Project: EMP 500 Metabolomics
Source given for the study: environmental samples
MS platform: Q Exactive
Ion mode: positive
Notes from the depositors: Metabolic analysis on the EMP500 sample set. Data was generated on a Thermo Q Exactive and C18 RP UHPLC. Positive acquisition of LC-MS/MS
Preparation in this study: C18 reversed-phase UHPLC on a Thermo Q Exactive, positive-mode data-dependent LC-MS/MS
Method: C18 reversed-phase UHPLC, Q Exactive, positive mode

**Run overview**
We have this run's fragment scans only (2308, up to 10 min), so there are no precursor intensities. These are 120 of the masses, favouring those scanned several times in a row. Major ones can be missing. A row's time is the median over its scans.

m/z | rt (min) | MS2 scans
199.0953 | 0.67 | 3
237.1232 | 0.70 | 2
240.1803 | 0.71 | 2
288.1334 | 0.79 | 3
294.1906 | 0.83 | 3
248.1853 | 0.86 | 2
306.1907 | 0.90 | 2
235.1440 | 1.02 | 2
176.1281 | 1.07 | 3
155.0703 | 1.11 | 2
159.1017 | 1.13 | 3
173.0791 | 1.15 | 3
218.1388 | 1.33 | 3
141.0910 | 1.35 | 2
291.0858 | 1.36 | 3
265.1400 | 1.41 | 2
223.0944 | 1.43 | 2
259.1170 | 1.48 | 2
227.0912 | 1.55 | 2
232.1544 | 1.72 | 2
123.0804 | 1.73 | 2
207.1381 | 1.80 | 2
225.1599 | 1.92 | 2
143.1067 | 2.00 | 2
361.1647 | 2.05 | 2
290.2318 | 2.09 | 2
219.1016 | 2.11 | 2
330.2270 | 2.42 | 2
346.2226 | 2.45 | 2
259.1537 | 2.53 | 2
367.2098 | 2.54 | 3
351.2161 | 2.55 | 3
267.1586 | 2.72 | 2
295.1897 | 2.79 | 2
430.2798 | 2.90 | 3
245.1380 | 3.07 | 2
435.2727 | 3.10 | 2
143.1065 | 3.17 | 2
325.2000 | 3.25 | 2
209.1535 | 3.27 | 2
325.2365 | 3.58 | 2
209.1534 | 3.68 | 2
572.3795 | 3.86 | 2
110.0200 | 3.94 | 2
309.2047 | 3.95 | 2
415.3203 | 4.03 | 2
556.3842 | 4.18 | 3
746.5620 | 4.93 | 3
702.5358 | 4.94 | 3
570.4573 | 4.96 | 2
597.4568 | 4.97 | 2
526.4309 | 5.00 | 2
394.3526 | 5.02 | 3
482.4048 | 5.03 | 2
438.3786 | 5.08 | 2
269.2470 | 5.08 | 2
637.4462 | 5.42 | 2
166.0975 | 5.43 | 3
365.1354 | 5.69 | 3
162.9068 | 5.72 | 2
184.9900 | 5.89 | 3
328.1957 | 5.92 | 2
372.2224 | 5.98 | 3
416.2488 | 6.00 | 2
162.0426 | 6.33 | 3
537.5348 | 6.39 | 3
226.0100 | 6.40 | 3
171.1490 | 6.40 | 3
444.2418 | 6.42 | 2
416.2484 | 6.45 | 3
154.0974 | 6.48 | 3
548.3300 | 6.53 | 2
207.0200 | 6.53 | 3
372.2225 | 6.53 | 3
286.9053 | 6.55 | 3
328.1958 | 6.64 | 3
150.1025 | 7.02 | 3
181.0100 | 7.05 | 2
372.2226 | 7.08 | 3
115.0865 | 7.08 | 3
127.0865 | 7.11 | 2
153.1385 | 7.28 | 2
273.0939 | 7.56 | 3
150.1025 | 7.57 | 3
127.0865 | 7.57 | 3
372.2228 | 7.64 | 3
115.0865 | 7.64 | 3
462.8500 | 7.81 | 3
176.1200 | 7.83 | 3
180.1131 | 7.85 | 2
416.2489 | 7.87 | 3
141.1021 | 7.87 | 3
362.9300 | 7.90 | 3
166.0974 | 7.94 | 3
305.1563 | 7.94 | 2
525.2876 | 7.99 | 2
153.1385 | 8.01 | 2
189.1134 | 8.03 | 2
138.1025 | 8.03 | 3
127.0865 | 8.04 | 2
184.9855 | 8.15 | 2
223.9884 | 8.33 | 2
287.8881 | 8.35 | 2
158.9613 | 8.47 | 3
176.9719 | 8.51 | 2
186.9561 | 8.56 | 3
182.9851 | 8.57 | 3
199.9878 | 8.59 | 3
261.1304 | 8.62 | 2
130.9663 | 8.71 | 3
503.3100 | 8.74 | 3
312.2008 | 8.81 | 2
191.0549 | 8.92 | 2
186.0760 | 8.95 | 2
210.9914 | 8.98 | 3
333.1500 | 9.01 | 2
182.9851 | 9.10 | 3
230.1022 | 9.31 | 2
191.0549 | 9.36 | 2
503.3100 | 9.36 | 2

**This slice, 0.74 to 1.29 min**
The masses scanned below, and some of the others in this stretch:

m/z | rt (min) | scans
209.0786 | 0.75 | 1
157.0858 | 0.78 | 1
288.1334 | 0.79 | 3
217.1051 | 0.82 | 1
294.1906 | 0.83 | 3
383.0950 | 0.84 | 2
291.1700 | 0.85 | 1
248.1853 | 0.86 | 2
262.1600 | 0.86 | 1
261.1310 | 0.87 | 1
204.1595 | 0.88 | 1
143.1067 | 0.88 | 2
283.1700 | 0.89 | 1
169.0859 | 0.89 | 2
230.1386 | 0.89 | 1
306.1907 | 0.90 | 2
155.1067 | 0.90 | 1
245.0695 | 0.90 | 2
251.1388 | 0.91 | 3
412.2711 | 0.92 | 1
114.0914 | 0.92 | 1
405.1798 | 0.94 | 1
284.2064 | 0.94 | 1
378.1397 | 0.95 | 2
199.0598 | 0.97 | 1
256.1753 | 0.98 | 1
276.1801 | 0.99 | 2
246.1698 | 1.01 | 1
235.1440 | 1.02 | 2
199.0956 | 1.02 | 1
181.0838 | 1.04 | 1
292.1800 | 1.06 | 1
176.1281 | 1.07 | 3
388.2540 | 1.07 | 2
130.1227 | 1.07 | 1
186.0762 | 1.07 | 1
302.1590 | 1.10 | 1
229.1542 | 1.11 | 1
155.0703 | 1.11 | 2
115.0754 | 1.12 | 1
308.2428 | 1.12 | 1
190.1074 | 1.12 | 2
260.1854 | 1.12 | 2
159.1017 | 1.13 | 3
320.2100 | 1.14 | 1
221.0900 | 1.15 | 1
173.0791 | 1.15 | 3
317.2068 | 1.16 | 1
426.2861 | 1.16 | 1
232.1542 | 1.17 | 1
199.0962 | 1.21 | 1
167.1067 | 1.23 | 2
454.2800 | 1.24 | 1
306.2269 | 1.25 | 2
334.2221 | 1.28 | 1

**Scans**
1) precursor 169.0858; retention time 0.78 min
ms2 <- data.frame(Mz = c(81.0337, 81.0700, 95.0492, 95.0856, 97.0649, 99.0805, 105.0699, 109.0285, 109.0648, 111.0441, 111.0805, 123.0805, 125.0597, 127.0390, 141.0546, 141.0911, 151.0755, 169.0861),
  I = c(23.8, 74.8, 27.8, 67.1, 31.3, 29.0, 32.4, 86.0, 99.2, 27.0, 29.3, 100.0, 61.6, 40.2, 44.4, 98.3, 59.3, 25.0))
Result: Fragment formulas: 141.0911 C8H13O2+, 123.0805 C8H11O+, 109.0648 C7H9O+. The ion is C9H13O3+.

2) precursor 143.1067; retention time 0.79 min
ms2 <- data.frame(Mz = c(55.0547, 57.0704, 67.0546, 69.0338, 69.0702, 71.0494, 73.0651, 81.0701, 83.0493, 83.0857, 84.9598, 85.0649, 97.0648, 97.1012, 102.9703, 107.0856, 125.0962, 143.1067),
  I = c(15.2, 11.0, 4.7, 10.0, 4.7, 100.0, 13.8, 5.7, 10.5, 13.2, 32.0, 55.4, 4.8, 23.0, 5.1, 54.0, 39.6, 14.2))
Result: The ion is C8H15O2+.

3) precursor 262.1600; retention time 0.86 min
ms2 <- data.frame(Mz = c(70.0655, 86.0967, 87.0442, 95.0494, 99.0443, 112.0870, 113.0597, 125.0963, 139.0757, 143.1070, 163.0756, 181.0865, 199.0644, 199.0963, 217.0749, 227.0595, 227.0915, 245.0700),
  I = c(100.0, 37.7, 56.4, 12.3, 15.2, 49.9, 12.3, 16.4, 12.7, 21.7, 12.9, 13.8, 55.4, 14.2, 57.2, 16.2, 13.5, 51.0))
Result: Low-mass fragments fit 143.1070 C8H15O2+, 112.0870 C5H10N3+, 87.0442 C4H7O2+, 86.0967 C5H12N+, 70.0655 C4H8N+. Commonly read as 86.0967 (leucine or isoleucine immonium), 70.0655 (proline immonium), though other structures fit.

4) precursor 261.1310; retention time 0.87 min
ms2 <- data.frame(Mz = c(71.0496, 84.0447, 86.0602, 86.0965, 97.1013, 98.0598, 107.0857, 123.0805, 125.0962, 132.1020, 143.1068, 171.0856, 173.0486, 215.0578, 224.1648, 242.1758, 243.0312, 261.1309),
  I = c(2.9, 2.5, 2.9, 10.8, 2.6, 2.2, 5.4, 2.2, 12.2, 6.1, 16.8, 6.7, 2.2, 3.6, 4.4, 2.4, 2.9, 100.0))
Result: Low-mass fragments fit 132.1020 C6H14NO2+, 125.0962 C8H13O+, 107.0857 C8H11+, 86.0965 C5H12N+, 86.0602 C4H8NO+. Commonly read as 86.0965 (leucine or isoleucine immonium), though other structures fit.

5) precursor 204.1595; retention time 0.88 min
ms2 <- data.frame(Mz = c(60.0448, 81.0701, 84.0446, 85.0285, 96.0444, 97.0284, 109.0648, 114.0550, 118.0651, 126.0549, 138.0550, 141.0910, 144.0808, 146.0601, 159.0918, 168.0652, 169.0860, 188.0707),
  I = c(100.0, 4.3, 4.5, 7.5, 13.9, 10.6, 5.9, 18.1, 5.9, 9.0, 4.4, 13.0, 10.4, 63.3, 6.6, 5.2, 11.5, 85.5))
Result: Assigned product ions: 141.0910 C8H13O2+, 96.0444 C5H6NO+, 60.0448 C2H6NO+. Best ion formula, uncertain: C10H22NO3+. Much of the strong signal is not assigned to this ion.

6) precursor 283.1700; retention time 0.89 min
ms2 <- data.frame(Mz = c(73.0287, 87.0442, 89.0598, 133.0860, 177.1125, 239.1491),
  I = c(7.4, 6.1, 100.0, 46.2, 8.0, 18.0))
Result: Low-mass fragments fit 133.0860 C6H13O3+, 89.0598 C4H9O2+, 87.0442 C4H7O2+, 73.0287 C3H5O2+. Commonly read as 133.0860 (polyethylene glycol unit), 89.0598 (polyethylene glycol unit), though other structures fit.

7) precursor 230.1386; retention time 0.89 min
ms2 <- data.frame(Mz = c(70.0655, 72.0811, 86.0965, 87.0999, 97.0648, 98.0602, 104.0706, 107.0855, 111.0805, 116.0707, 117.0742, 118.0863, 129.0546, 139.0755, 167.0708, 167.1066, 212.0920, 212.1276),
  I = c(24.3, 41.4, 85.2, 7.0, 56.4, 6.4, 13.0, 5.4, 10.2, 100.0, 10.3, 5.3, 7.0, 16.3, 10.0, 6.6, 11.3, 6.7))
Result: Assigned product ions: 116.0707 C5H10NO2+, 97.0648 C6H9O+, 86.0965 C5H12N+, 72.0811 C4H10N+. The ion is C11H20NO4+.

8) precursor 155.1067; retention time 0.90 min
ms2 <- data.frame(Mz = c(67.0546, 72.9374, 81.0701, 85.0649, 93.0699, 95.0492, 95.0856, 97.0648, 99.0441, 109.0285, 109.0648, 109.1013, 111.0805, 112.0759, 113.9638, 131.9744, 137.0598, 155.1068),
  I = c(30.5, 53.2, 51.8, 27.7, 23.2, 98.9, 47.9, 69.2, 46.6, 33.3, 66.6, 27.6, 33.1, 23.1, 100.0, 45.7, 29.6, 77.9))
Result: Peaks explained: 97.0648 C6H9O+, 95.0492 C6H7O+. C9H15O2+; most likely C9H14O2 as [M+H]+. No structure assigned.

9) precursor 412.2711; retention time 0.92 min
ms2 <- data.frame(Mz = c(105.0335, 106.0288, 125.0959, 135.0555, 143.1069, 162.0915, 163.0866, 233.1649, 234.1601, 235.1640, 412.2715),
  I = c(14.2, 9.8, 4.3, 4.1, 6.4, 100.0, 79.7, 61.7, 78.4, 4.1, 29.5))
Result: Fragments: 234.1601 C13H20N3O+, 163.0866 C9H11N2O+, 162.0915 C10H12NO+. C23H34N5O2+; most likely C23H33N5O2 as [M+H]+. No structure assigned.

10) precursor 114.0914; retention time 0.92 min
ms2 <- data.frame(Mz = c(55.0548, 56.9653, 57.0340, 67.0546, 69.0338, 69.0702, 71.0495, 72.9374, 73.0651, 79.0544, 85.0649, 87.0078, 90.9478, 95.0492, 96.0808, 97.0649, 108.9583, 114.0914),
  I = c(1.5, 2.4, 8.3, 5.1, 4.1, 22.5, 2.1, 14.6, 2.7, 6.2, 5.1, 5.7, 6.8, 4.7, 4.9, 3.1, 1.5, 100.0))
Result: Peaks explained: 96.0808 C6H10N+, 85.0649 C5H9O+, 79.0544 C6H7+, 69.0702 C5H9+, 67.0546 C5H7+, 57.0340 C3H5O+. The ion is C6H12NO+.

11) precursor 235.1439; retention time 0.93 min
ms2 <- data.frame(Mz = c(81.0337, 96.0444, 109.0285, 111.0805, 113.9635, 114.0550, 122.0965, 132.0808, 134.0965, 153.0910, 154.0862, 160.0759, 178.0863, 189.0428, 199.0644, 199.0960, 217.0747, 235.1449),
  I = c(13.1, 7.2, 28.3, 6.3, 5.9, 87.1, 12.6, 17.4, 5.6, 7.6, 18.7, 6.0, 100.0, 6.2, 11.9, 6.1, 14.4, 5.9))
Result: Assigned ions: 178.0863 C10H12NO2+, 154.0862 C8H12NO2+, 114.0550 C5H8NO2+, 109.0285 C6H5O2+. Best ion formula, uncertain: C13H19N2O2+.

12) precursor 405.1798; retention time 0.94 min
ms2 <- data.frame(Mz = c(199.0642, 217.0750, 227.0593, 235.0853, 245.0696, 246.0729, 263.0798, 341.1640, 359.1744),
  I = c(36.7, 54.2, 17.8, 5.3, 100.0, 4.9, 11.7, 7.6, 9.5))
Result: Formula candidates: C16H29N4O6S+ 0.32.

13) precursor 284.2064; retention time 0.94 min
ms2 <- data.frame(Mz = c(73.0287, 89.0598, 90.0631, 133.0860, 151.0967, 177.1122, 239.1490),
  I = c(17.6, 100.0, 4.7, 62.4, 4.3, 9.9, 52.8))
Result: Assigned product ions: 239.1490 C10H23O6+, 133.0860 C6H13O3+, 89.0598 C4H9O2+, 73.0287 C3H5O2+. C12H30NO6+; most likely C12H26O6 as [M+NH4]+. No structure assigned.
Possible structures for C12H26O6 [M+NH4]+ (probability): 3,6,9,12,15-Pentaoxaheptadecan-1-ol, CCOCCOCCOCCOCCOCCO: 54% | not listed: 46%

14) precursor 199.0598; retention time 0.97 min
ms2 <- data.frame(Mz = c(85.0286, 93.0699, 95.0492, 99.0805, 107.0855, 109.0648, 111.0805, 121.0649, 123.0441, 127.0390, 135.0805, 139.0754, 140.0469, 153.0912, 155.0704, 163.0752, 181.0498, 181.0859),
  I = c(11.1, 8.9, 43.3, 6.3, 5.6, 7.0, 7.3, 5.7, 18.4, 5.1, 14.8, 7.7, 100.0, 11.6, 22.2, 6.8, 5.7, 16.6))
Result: Fragment formulas: 155.0704 C8H11O3+, 123.0441 C7H7O2+, 111.0805 C7H11O+, 95.0492 C6H7O+, 93.0699 C7H9+, 85.0286 C4H5O2+. Tentatively Syringic acid, COc1cc(C(=O)O)cc(OC)c1O or a related isomer (C9H10O5, [M+H]+).
Possible structures for C9H10O5 [M+H]+ (probability): Syringic acid, COc1cc(C(=O)O)cc(OC)c1O: 33% | 3-Hydroxy-4,5-dimethoxybenzoic acid, COc1cc(C(=O)O)cc(O)c1OC: 16% | not listed: 51%

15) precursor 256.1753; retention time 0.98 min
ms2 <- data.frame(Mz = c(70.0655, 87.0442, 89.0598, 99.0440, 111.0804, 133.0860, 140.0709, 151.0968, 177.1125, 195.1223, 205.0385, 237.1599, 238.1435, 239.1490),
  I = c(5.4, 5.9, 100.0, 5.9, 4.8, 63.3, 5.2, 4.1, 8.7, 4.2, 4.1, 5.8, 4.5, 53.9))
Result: Fragments: 133.0860 C6H13O3+, 89.0598 C4H9O2+. [M+NH4]+ of C10H22O6, probably pentaethylene glycol, OCCOCCOCCOCCOCCO. Likely class: Organooxygen compounds.
Possible structures for C10H22O6 [M+NH4]+ (probability): pentaethylene glycol, OCCOCCOCCOCCOCCO: 88% | not listed: 12%

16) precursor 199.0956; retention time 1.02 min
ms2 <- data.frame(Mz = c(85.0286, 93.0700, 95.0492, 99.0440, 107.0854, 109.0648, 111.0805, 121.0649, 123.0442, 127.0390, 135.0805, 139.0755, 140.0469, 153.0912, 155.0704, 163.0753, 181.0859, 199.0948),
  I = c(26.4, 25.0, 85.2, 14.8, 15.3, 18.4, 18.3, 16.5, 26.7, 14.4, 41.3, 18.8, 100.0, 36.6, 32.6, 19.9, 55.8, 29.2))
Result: The ion is C10H15O4+. A better scan would help confirm this.

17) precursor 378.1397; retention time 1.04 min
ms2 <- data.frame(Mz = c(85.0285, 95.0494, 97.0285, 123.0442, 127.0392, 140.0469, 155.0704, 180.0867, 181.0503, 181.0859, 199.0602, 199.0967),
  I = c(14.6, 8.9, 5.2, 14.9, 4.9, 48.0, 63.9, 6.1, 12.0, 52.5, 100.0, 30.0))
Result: Peaks explained: 199.0602 C9H11O5+, 181.0859 C10H13O3+, 155.0704 C8H11O3+. [M+NH4]+ of C15H20O10: Glucosyringic acid, COc1cc(C(=O)O)cc(OC)c1OC1OC(CO)C(O)C(O)C1O, or an isomer much like it.
Possible structures for C15H20O10 [M+NH4]+ (probability): Glucosyringic acid, COc1cc(C(=O)O)cc(OC)c1OC1OC(CO)C(O)C(O)C1O: 35% | Benzoic acid + 1O, 2MeO, O-Hex, COc1cc(C(=O)OC2OC(CO)C(O)C(O)C2O)cc(OC)c1O: 18% | not listed: 47%

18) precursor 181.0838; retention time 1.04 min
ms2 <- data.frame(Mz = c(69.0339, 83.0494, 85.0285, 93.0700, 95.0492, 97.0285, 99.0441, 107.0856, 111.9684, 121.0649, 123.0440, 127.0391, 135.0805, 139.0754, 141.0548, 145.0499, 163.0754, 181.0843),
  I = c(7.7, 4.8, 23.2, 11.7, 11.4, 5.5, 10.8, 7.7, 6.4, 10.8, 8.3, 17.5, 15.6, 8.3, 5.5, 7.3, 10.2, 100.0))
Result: Low-mass fragments fit 123.0440 C7H7O2+, 99.0441 C5H7O2+, 85.0285 C4H5O2+, 83.0494 C5H7O+, 69.0339 C4H5O+.

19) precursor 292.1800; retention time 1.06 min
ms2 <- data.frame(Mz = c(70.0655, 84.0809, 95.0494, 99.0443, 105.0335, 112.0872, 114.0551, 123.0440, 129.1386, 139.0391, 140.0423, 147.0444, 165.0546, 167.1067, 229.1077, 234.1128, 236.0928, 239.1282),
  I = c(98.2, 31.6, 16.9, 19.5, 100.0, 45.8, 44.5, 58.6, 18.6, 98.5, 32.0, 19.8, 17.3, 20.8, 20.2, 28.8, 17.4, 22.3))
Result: Low-mass fragments fit 129.1386 C7H17N2+, 114.0551 C5H8NO2+, 99.0443 C5H7O2+, 84.0809 C5H10N+, 70.0655 C4H8N+. Commonly read as 84.0809 (lysine or pipecolate immonium), 70.0655 (proline immonium), though other structures fit.

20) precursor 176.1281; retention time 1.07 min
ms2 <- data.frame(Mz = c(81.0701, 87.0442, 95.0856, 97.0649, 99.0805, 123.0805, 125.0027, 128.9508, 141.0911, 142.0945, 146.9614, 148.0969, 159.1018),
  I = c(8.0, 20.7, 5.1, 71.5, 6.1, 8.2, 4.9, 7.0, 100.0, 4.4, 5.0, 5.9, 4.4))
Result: Fragments: 141.0911 C8H13O2+, 123.0805 C8H11O+, 99.0805 C6H11O+, 97.0649 C6H9O+, 87.0442 C4H7O2+, 81.0701 C6H9+. C8H18NO3+; most likely C8H14O3 as [M+NH4]+. No structure assigned.
Possible structures for C8H14O3 [M+NH4]+ (probability): 5-ethyl-5-[(1R)-1-hydroxyethyl]oxolan-2-one, CCC1(C(C)O)CCC(=O)O1: 5% | 4-ethyl-5-oxohexanoic acid, CCC(CCC(=O)O)C(C)=O: 5% | 6-(1-hydroxyethyl)-5-methyloxan-2-one, CC(O)C1OC(=O)CCC1C: 4% | not listed: 86%

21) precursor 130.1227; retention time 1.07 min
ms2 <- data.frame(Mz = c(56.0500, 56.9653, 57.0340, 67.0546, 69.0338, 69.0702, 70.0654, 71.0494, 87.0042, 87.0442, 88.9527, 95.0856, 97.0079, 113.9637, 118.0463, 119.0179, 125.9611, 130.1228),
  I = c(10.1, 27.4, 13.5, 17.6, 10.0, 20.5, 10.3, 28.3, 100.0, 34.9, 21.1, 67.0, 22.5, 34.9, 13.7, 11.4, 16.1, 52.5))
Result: Assigned ions: 95.0856 C7H11+, 71.0494 C4H7O+, 70.0654 C4H8N+, 69.0702 C5H9+, 67.0546 C5H7+, 57.0340 C3H5O+. C7H16NO+; most likely C7H15NO as [M+H]+. No structure assigned. Much of the strong signal is not assigned to this ion.

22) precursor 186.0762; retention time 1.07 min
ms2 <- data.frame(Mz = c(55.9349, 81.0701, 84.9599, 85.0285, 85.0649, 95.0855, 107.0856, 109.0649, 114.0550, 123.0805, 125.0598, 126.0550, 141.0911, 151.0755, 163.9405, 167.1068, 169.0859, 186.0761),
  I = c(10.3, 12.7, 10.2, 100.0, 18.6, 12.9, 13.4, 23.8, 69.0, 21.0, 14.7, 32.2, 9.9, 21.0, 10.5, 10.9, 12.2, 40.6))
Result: Assigned product ions: 114.0550 C5H8NO2+, 85.0285 C4H5O2+. Best ion formula, uncertain: C8H12NO4+.

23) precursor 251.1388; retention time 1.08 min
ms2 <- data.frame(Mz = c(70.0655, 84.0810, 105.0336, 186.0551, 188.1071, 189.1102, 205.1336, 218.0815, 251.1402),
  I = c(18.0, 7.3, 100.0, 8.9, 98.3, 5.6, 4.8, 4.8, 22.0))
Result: Assigned ions: 188.1071 C12H14NO+, 105.0336 C7H5O+, 84.0810 C5H10N+, 70.0655 C4H8N+. C13H19N2O3+; most likely C13H18N2O3 as [M+H]+. No structure assigned.
Possible structures for C13H18N2O3 [M+H]+ (probability): 2-amino-5-[(2-phenylacetyl)amino]pentanoic acid, NC(CCCNC(=O)Cc1ccccc1)C(=O)O (in silico): 14% | 2-amino-6-(phenylformamido)hexanoic acid, NC(CCCCNC(=O)c1ccccc1)C(=O)O: 13% | not listed: 73%

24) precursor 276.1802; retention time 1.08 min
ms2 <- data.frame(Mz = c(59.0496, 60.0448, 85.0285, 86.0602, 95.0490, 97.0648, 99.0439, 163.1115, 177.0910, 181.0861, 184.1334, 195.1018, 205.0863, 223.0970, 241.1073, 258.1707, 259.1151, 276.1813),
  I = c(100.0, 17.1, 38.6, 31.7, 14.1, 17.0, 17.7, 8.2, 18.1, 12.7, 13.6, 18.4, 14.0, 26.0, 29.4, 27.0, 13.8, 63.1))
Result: Fragment formulas: 258.1707 C13H24NO4+, 195.1018 C11H15O3+, 177.0910 C11H13O2+, 86.0602 C4H8NO+, 85.0285 C4H5O2+, 59.0496 C3H7O+. Best ion formula, uncertain: C13H26NO5+.

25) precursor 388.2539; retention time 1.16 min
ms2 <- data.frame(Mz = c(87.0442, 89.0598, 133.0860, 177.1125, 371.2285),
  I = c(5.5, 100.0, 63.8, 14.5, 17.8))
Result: Peaks explained: 371.2285 C16H35O9+, 177.1125 C8H17O4+, 133.0860 C6H13O3+, 89.0598 C4H9O2+, 87.0442 C4H7O2+. Octaethylene glycol, OCCOCCOCCOCCOCCOCCOCCOCCO; C16H34O9, [M+NH4]+. No standard was run.
Possible structures for C16H34O9 [M+NH4]+ (probability): Octaethylene glycol, OCCOCCOCCOCCOCCOCCOCCOCCO: 90% | not listed: 10%

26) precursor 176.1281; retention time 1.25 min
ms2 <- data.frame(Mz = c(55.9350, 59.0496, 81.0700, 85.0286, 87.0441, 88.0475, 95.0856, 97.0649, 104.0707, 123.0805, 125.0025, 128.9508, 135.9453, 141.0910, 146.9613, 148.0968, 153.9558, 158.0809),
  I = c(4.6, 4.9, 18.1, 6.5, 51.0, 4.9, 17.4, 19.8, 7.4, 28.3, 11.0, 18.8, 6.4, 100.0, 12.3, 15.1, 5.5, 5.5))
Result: Assigned product ions: 141.0910 C8H13O2+, 123.0805 C8H11O+, 97.0649 C6H9O+, 95.0856 C7H11+, 87.0441 C4H7O2+, 81.0700 C6H9+. C8H18NO3+; most likely C8H14O3 as [M+NH4]+. No structure assigned.
Possible structures for C8H14O3 [M+NH4]+ (probability): 5-ethyl-5-[(1R)-1-hydroxyethyl]oxolan-2-one, CCC1(C(C)O)CCC(=O)O1: 5% | 4-ethyl-5-oxohexanoic acid, CCC(CCC(=O)O)C(C)=O: 5% | 6-(1-hydroxyethyl)-5-methyloxan-2-one, CC(O)C1OC(=O)CCC1C: 4% | not listed: 86%

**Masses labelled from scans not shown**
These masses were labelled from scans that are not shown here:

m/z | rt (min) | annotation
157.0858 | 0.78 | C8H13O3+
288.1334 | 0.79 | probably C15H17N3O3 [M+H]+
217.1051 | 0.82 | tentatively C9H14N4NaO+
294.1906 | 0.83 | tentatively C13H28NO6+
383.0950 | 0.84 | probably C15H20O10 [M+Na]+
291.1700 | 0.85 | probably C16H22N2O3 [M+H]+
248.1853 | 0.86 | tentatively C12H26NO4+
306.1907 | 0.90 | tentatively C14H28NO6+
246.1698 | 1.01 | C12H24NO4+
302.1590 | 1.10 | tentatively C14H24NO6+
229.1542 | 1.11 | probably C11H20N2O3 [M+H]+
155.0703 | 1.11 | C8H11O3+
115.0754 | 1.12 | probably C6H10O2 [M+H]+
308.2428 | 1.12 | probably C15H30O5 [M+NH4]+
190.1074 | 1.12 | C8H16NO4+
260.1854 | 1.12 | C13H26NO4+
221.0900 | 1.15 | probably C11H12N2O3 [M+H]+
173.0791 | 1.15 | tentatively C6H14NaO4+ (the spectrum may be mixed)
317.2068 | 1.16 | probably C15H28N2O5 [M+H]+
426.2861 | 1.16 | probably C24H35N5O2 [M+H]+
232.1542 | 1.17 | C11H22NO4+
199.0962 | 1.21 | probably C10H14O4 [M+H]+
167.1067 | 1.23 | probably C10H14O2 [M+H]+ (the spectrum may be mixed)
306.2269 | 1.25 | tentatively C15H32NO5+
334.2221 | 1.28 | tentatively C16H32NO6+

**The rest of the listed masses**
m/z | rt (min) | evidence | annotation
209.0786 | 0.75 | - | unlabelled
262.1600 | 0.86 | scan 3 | unlabelled
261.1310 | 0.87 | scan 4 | unlabelled
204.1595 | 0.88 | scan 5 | tentatively C10H22NO3+ (the spectrum may be mixed)
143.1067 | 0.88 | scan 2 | C8H15O2+
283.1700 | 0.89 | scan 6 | unlabelled
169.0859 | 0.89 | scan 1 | C9H13O3+
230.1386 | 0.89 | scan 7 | C11H20NO4+
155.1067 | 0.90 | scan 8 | probably C9H14O2 [M+H]+
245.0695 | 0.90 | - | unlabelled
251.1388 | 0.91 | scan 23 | probably C13H18N2O3 [M+H]+
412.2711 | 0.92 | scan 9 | probably C23H33N5O2 [M+H]+
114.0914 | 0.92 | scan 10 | C6H12NO+
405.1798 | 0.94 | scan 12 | unlabelled
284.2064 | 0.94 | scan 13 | probably C12H26O6 [M+NH4]+
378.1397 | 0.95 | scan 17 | Glucosyringic acid or an isomer, C15H20O10 [M+NH4]+
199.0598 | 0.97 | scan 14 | tentatively Syringic acid or an isomer, C9H10O5 [M+H]+
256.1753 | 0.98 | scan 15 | likely pentaethylene glycol, C10H22O6 [M+NH4]+, usually a lab contaminant
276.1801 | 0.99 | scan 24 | tentatively C13H26NO5+
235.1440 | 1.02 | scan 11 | tentatively C13H19N2O2+
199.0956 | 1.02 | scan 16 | probably C10H15O4+
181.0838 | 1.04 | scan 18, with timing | probably [M+Na]+ of the molecule that gives 176.1281 (C8H14O3)
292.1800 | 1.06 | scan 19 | unlabelled
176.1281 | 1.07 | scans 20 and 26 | probably C8H14O3 [M+NH4]+
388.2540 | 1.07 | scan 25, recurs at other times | Octaethylene glycol, C16H34O9 [M+NH4]+, usually a lab contaminant (perhaps background, or a peak's tail)
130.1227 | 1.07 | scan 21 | probably C7H15NO [M+H]+ (the spectrum may be mixed)
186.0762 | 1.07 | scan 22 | tentatively C8H12NO4+
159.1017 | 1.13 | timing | probably [M+H]+ of the molecule that gives 176.1281 (C8H14O3)
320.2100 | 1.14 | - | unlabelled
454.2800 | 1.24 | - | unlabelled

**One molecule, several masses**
- At 1.07 min, 3 masses probably come from one molecule, C8H14O3: 176.1281 [M+NH4]+, 159.1017 [M+H]+ and 181.0838 [M+Na]+.